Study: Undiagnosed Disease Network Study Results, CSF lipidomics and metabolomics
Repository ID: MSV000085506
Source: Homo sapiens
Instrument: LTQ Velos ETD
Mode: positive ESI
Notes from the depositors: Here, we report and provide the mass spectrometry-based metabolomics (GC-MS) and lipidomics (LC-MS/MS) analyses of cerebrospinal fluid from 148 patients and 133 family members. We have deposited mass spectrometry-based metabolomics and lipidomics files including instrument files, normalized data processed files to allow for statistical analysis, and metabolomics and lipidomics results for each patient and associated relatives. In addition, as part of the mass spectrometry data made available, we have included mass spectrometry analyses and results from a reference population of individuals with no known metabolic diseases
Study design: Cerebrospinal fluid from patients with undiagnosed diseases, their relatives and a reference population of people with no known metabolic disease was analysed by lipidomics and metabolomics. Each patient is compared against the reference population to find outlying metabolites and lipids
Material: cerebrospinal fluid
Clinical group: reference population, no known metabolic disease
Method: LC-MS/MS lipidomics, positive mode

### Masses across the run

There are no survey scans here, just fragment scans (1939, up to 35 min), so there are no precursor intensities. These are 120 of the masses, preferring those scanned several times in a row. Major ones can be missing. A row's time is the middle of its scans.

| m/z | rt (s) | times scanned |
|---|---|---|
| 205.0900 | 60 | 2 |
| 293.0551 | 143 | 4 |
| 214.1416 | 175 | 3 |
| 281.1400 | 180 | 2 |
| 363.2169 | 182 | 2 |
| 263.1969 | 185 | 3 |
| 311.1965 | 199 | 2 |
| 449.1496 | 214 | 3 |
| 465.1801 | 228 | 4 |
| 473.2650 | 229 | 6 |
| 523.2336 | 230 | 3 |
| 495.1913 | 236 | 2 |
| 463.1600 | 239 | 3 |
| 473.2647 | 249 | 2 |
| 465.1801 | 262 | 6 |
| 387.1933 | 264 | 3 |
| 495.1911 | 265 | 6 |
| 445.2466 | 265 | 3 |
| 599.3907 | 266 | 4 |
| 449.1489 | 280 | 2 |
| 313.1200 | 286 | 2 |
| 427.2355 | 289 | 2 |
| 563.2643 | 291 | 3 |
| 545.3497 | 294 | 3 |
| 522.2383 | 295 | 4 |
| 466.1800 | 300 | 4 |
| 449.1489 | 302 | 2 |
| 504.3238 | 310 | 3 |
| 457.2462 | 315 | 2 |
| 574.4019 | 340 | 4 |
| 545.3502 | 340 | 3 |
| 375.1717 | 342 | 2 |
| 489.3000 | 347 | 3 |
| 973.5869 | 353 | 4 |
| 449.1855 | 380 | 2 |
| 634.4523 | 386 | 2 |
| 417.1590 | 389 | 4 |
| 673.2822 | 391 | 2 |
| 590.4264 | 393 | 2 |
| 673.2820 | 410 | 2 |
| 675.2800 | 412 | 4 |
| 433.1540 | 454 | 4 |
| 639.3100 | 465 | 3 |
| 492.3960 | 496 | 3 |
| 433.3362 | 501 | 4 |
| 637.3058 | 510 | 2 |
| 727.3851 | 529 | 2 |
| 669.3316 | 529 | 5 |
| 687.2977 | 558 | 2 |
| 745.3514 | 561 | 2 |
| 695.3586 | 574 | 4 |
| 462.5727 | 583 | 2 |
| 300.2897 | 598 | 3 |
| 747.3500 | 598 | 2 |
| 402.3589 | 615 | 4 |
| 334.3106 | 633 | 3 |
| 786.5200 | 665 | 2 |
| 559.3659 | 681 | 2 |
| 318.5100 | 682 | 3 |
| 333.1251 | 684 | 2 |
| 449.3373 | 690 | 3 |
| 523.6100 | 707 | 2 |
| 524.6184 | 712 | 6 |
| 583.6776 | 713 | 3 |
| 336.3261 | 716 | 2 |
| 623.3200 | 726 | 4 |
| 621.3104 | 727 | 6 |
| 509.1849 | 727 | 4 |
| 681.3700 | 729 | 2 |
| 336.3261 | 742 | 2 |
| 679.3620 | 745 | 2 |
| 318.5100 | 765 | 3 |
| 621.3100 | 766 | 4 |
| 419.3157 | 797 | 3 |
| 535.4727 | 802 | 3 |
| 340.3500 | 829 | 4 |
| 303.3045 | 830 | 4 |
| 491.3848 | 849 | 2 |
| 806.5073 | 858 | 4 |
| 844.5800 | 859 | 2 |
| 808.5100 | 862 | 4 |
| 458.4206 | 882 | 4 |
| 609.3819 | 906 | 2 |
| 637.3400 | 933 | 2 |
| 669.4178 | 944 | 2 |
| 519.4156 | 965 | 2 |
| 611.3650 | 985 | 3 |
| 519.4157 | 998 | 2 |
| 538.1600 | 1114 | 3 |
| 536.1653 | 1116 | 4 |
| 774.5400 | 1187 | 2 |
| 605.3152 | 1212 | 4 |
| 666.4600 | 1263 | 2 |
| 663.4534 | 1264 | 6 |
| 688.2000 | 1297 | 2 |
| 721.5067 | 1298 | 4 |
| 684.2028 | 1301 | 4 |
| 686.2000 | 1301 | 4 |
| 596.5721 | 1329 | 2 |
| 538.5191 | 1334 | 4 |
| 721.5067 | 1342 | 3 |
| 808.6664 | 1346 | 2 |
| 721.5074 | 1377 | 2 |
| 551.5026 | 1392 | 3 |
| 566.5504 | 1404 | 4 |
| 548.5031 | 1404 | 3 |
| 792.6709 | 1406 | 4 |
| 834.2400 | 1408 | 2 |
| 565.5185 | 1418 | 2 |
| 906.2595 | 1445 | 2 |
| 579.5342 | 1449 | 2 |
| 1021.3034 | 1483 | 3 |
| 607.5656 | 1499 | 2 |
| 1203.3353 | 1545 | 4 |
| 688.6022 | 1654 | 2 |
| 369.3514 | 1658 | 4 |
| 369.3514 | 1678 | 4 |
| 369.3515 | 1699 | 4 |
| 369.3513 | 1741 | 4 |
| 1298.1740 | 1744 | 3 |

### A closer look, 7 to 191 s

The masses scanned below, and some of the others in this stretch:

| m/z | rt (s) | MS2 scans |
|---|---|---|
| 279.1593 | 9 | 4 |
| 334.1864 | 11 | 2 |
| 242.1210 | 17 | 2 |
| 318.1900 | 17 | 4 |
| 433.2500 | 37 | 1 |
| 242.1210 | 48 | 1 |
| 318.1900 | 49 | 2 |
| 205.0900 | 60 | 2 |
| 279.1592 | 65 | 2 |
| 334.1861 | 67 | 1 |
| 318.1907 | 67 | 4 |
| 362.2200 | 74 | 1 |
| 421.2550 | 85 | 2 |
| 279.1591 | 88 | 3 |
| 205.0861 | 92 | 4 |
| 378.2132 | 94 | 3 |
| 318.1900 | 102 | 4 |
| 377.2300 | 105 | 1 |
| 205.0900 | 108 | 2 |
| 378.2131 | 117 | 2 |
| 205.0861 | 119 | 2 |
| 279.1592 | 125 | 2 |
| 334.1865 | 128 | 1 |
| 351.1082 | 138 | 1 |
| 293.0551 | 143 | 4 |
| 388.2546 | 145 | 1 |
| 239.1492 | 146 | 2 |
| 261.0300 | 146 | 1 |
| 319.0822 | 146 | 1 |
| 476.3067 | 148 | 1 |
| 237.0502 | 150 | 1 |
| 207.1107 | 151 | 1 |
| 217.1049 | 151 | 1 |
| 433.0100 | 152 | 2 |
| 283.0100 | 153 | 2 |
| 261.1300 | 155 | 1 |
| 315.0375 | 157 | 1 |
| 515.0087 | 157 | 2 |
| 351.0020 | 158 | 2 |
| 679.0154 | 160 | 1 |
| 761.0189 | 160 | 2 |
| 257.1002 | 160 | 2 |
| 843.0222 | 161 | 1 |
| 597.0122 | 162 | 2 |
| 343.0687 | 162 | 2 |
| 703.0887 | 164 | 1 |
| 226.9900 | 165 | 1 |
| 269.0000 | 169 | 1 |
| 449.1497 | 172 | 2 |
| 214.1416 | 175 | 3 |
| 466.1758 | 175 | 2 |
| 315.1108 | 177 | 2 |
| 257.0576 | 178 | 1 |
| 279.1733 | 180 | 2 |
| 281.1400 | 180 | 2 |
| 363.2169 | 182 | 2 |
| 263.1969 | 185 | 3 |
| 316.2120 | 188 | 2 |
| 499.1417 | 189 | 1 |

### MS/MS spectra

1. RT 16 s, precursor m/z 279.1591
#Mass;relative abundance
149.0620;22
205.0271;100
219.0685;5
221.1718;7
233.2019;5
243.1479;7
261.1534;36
Ion formula probably C16H23O4+. Some main peaks are unassigned, so the spectrum may be mixed.

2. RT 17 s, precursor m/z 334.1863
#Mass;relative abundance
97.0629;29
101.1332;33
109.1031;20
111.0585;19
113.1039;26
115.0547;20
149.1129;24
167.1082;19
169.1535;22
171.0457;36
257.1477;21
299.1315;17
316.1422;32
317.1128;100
Small ions: 115.0547 C9H7+, 101.1332 C7H17+. No formula scored well. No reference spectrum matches.

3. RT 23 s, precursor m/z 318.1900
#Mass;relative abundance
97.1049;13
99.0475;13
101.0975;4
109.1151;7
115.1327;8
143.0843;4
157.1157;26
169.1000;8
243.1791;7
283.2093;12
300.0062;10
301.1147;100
The ion is C15H28NO6+. This scan alone may not settle the call. Some main peaks are unassigned, so the spectrum may be mixed.

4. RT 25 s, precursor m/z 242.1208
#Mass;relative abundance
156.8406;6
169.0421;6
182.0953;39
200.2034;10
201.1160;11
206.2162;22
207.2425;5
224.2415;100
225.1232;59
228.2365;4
Ion formula probably C12H20NO2S+. This scan alone may not settle the call. Some main peaks are unassigned, so the spectrum may be mixed.

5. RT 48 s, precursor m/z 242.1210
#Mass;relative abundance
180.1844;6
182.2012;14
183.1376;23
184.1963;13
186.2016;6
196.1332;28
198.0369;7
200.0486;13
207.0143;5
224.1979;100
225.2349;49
Ion formula probably C12H20NO2S+. This scan alone may not settle the call. Some main peaks are unassigned, so the spectrum may be mixed.

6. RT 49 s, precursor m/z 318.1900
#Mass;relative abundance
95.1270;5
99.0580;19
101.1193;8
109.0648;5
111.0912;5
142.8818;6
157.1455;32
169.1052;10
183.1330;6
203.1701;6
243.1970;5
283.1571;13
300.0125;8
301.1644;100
The ion is C15H28NO6+. This scan alone may not settle the call. Estimated probability 0.97.
Assigned peaks: m/z 109.0648 C7H9O+; m/z 301.1644 C15H25O6+ (loss of NH3)

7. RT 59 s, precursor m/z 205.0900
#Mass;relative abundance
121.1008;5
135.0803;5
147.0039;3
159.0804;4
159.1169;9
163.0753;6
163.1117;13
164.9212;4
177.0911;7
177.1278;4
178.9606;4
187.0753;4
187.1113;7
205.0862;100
No formula scored well. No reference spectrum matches.

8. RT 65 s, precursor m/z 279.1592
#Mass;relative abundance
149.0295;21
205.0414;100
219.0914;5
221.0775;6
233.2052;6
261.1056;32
The ion is C16H23O4+. This scan alone may not settle the call. Some main peaks are unassigned, so the spectrum may be mixed.

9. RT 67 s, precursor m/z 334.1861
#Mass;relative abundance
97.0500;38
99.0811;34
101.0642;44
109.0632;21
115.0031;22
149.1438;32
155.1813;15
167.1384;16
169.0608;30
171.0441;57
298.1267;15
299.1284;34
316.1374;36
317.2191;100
Small ions: 169.0608 C7H9N2O3+, 115.0031 C4H3O4+, 99.0811 C6H11O+. No formula scored well. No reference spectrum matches.

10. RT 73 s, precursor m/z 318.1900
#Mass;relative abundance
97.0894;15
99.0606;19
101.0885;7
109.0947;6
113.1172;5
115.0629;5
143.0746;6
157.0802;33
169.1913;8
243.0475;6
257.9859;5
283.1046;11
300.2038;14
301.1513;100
The ion is C15H28NO6+. This scan alone may not settle the call.

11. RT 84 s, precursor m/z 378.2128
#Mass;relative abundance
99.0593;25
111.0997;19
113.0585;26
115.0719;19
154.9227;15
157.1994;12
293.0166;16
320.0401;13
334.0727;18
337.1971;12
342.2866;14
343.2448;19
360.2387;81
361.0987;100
Ion formula probably C17H32NO8+. This scan alone may not settle the call. Some main peaks are unassigned, so the spectrum may be mixed.

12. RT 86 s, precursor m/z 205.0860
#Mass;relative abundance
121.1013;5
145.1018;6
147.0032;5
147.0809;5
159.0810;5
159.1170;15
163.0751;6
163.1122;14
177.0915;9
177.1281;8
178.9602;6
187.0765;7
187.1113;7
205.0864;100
Ion formula probably C12H13O3+. This scan alone may not settle the call.

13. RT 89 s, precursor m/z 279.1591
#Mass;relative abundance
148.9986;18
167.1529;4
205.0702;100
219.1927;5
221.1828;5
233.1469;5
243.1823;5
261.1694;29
The ion is C16H23O4+. This scan alone may not settle the call. Some main peaks are unassigned, so the spectrum may be mixed.

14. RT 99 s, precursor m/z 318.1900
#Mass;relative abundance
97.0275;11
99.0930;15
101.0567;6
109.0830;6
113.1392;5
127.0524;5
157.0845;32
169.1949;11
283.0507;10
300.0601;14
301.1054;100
The ion is C15H28NO6+. This scan alone may not settle the call. Some main peaks are unassigned, so the spectrum may be mixed.

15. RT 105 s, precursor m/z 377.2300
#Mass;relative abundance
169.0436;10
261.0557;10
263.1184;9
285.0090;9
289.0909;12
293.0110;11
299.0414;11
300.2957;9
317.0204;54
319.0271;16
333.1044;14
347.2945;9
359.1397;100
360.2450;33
Ion formula probably C20H34NaO5+. This scan alone may not settle the call. Some main peaks are unassigned, so the spectrum may be mixed.

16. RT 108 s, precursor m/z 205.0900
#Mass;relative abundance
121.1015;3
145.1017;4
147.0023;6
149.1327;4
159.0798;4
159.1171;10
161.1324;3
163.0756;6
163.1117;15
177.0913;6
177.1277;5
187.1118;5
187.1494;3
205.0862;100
No formula scored well. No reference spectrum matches.

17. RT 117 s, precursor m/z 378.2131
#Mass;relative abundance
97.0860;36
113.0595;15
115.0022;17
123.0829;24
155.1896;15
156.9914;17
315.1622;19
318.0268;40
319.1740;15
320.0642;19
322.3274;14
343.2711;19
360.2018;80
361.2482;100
Ion formula probably C17H32NO8+. This scan alone may not settle the call. Some main peaks are unassigned, so the spectrum may be mixed.

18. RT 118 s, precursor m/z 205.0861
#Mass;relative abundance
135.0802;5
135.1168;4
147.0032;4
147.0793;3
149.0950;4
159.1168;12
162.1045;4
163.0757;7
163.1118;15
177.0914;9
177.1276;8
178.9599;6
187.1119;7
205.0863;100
Ion formula probably C12H13O3+. This scan alone may not settle the call.

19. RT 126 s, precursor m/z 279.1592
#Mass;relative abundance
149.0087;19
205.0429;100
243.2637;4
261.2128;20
The ion is C16H23O4+. This scan alone may not settle the call. Some main peaks are unassigned, so the spectrum may be mixed.

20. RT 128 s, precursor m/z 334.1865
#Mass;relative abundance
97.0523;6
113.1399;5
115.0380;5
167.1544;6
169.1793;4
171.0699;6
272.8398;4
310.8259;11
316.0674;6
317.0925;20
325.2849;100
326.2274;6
Ion formula probably C15H28NO7+. This scan alone may not settle the call. Some main peaks are unassigned, so the spectrum may be mixed.

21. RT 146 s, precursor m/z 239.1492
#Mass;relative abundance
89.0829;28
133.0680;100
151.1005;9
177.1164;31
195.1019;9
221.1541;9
The ion is C10H23O6+. This scan alone may not settle the call. Some main peaks are unassigned, so the spectrum may be mixed.

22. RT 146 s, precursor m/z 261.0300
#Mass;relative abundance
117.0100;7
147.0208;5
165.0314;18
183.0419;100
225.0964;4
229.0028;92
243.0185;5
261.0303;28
Reads as metal adduct ion. Estimated probability 0.72.

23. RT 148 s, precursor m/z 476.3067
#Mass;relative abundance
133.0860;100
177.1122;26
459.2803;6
[M+NH4]+ of C20H42O11, probably decaethylene glycol, OCCOCCOCCOCCOCCOCCOCCOCCOCCOCCO. Estimated probability 0.87.
Chance of each structure for C20H42O11 [M+NH4]+: 0.87 decaethylene glycol, OCCOCCOCCOCCOCCOCCOCCOCCOCCOCCO; 0.13 other
Assigned peaks: m/z 133.0860 C6H13O3+; m/z 177.1122 C8H17O4+; m/z 459.2803 C20H43O11+ (loss of NH3)

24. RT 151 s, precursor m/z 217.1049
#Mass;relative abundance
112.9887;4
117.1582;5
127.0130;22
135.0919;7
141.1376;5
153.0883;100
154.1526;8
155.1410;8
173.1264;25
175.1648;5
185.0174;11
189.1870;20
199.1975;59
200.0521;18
Precursor loses CH2O2 + H2O to 153.0883. Small ions: 135.0919 C8H11N2+. No formula scored well. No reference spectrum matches.

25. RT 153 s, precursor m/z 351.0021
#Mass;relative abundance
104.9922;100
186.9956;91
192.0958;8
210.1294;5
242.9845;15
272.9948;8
Probably not a sample metabolite as such: salt cluster ion, C8H12O8Na5+. Estimated probability 0.97.

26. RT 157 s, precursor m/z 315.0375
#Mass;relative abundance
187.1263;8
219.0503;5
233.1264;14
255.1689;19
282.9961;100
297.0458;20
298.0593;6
Ion formula probably C7H18NaO8P2+. This scan alone may not settle the call. Some main peaks are unassigned, so the spectrum may be mixed.

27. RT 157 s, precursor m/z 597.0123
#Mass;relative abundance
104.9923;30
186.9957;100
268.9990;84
Probably not a sample metabolite as such: salt cluster ion, C14H21O14Na8+. Estimated probability 0.94.

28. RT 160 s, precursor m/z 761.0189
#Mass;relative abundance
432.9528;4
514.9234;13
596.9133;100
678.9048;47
Probably not a sample metabolite as such: salt cluster ion, C18H27O18Na10+. This scan alone may not settle the call. Estimated probability 0.84.

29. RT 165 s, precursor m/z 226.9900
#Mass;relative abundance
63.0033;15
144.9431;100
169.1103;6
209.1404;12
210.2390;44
Reads as inorganic or metal-containing ion. This scan alone may not settle the call. Estimated probability 0.76.

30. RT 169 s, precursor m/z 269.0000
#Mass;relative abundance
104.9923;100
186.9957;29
Probably not a sample metabolite as such: salt cluster ion, C6H9O6Na4+. This scan alone may not settle the call. Estimated probability 0.88.

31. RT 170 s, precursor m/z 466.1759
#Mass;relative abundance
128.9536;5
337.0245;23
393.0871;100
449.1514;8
Tentative formulas, best first: C28H24N3O4+ 0.82. If C28H24N3O4+: peaks explained: 449.1514 C28H21N2O4+, 393.0871 C24H13N2O4+. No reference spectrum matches.

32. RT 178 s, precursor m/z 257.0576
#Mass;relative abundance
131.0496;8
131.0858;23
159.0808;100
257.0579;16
Precursor loses H3PO4 to 159.0808. Tentative formulas, best first: C11H14O5P+ 0.57; C12H14ClO4+ 0.35. The first would be C11H13O5P as [M+H]+. If C11H14O5P+: fragment formulas: 159.0808 C11H11O+, 131.0858 C10H11+, 131.0496 C9H7O+. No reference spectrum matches.

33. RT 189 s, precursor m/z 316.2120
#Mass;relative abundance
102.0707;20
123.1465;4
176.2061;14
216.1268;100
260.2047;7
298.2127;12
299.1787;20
The ion is C16H30NO5+. This scan alone may not settle the call. Some main peaks are unassigned, so the spectrum may be mixed.

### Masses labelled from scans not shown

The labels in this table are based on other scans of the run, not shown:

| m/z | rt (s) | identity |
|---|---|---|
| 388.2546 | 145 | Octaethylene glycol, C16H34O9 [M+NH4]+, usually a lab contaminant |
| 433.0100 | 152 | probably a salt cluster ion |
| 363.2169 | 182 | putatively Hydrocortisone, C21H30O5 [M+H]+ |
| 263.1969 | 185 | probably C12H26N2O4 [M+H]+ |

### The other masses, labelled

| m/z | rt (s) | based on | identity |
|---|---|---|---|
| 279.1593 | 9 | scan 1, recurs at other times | tentatively C16H23O4+ (the spectrum may be mixed) (perhaps background, or a peak's tail) |
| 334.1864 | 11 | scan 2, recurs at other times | unknown (perhaps background, or a peak's tail) |
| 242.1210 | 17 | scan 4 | tentatively C12H20NO2S+ (the spectrum may be mixed) |
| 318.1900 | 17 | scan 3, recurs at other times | probably C15H28NO6+ (the spectrum may be mixed) (perhaps background, or a peak's tail) |
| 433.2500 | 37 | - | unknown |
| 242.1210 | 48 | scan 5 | tentatively C12H20NO2S+ (the spectrum may be mixed) |
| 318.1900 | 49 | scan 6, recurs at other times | probably C15H28NO6+ (perhaps background, or a peak's tail) |
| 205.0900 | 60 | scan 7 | unknown |
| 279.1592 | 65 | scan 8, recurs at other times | probably C16H23O4+ (the spectrum may be mixed) (perhaps background, or a peak's tail) |
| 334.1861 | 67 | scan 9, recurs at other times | unknown (perhaps background, or a peak's tail) |
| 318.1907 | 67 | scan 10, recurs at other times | probably C15H28NO6+ (perhaps background, or a peak's tail) |
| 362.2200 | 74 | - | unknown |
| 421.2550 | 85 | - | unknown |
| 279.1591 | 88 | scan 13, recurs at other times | probably C16H23O4+ (the spectrum may be mixed) (perhaps background, or a peak's tail) |
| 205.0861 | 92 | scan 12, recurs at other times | tentatively C12H13O3+ (perhaps background, or a peak's tail) |
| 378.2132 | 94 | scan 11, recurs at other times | tentatively C17H32NO8+ (the spectrum may be mixed) (perhaps background, or a peak's tail) |
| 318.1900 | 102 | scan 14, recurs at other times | probably C15H28NO6+ (the spectrum may be mixed) (perhaps background, or a peak's tail) |
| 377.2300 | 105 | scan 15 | tentatively C20H34NaO5+ (the spectrum may be mixed) |
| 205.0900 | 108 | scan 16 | unknown |
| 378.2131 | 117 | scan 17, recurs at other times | tentatively C17H32NO8+ (the spectrum may be mixed) (perhaps background, or a peak's tail) |
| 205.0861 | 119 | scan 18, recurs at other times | tentatively C12H13O3+ (perhaps background, or a peak's tail) |
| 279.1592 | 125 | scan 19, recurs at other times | probably C16H23O4+ (the spectrum may be mixed) (perhaps background, or a peak's tail) |
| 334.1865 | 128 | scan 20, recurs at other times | tentatively C15H28NO7+ (the spectrum may be mixed) (perhaps background, or a peak's tail) |
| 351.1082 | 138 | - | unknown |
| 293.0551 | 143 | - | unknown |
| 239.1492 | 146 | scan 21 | probably C10H23O6+ (the spectrum may be mixed) |
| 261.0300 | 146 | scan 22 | probably a metal adduct ion |
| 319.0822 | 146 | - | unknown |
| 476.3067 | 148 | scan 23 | likely decaethylene glycol, C20H42O11 [M+NH4]+, usually a lab contaminant |
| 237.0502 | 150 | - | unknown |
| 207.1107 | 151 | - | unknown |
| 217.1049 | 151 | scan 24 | unknown |
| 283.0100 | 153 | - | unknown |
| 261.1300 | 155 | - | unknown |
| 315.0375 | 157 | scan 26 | tentatively C7H18NaO8P2+ (the spectrum may be mixed) |
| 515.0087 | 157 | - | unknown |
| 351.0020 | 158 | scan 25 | probably a salt cluster ion |
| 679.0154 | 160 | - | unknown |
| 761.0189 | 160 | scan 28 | probably a salt cluster ion |
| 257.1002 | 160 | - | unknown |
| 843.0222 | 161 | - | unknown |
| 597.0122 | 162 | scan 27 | probably a salt cluster ion |
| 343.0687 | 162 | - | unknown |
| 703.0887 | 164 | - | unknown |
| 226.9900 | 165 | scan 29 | probably an inorganic or metal-containing ion |
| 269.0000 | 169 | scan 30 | probably a salt cluster ion |
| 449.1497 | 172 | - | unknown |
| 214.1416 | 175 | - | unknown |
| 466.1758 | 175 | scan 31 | unknown |
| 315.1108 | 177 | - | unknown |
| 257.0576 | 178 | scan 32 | unknown |
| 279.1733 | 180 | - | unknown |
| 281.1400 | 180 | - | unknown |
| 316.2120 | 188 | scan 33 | probably C16H30NO5+ (the spectrum may be mixed) |
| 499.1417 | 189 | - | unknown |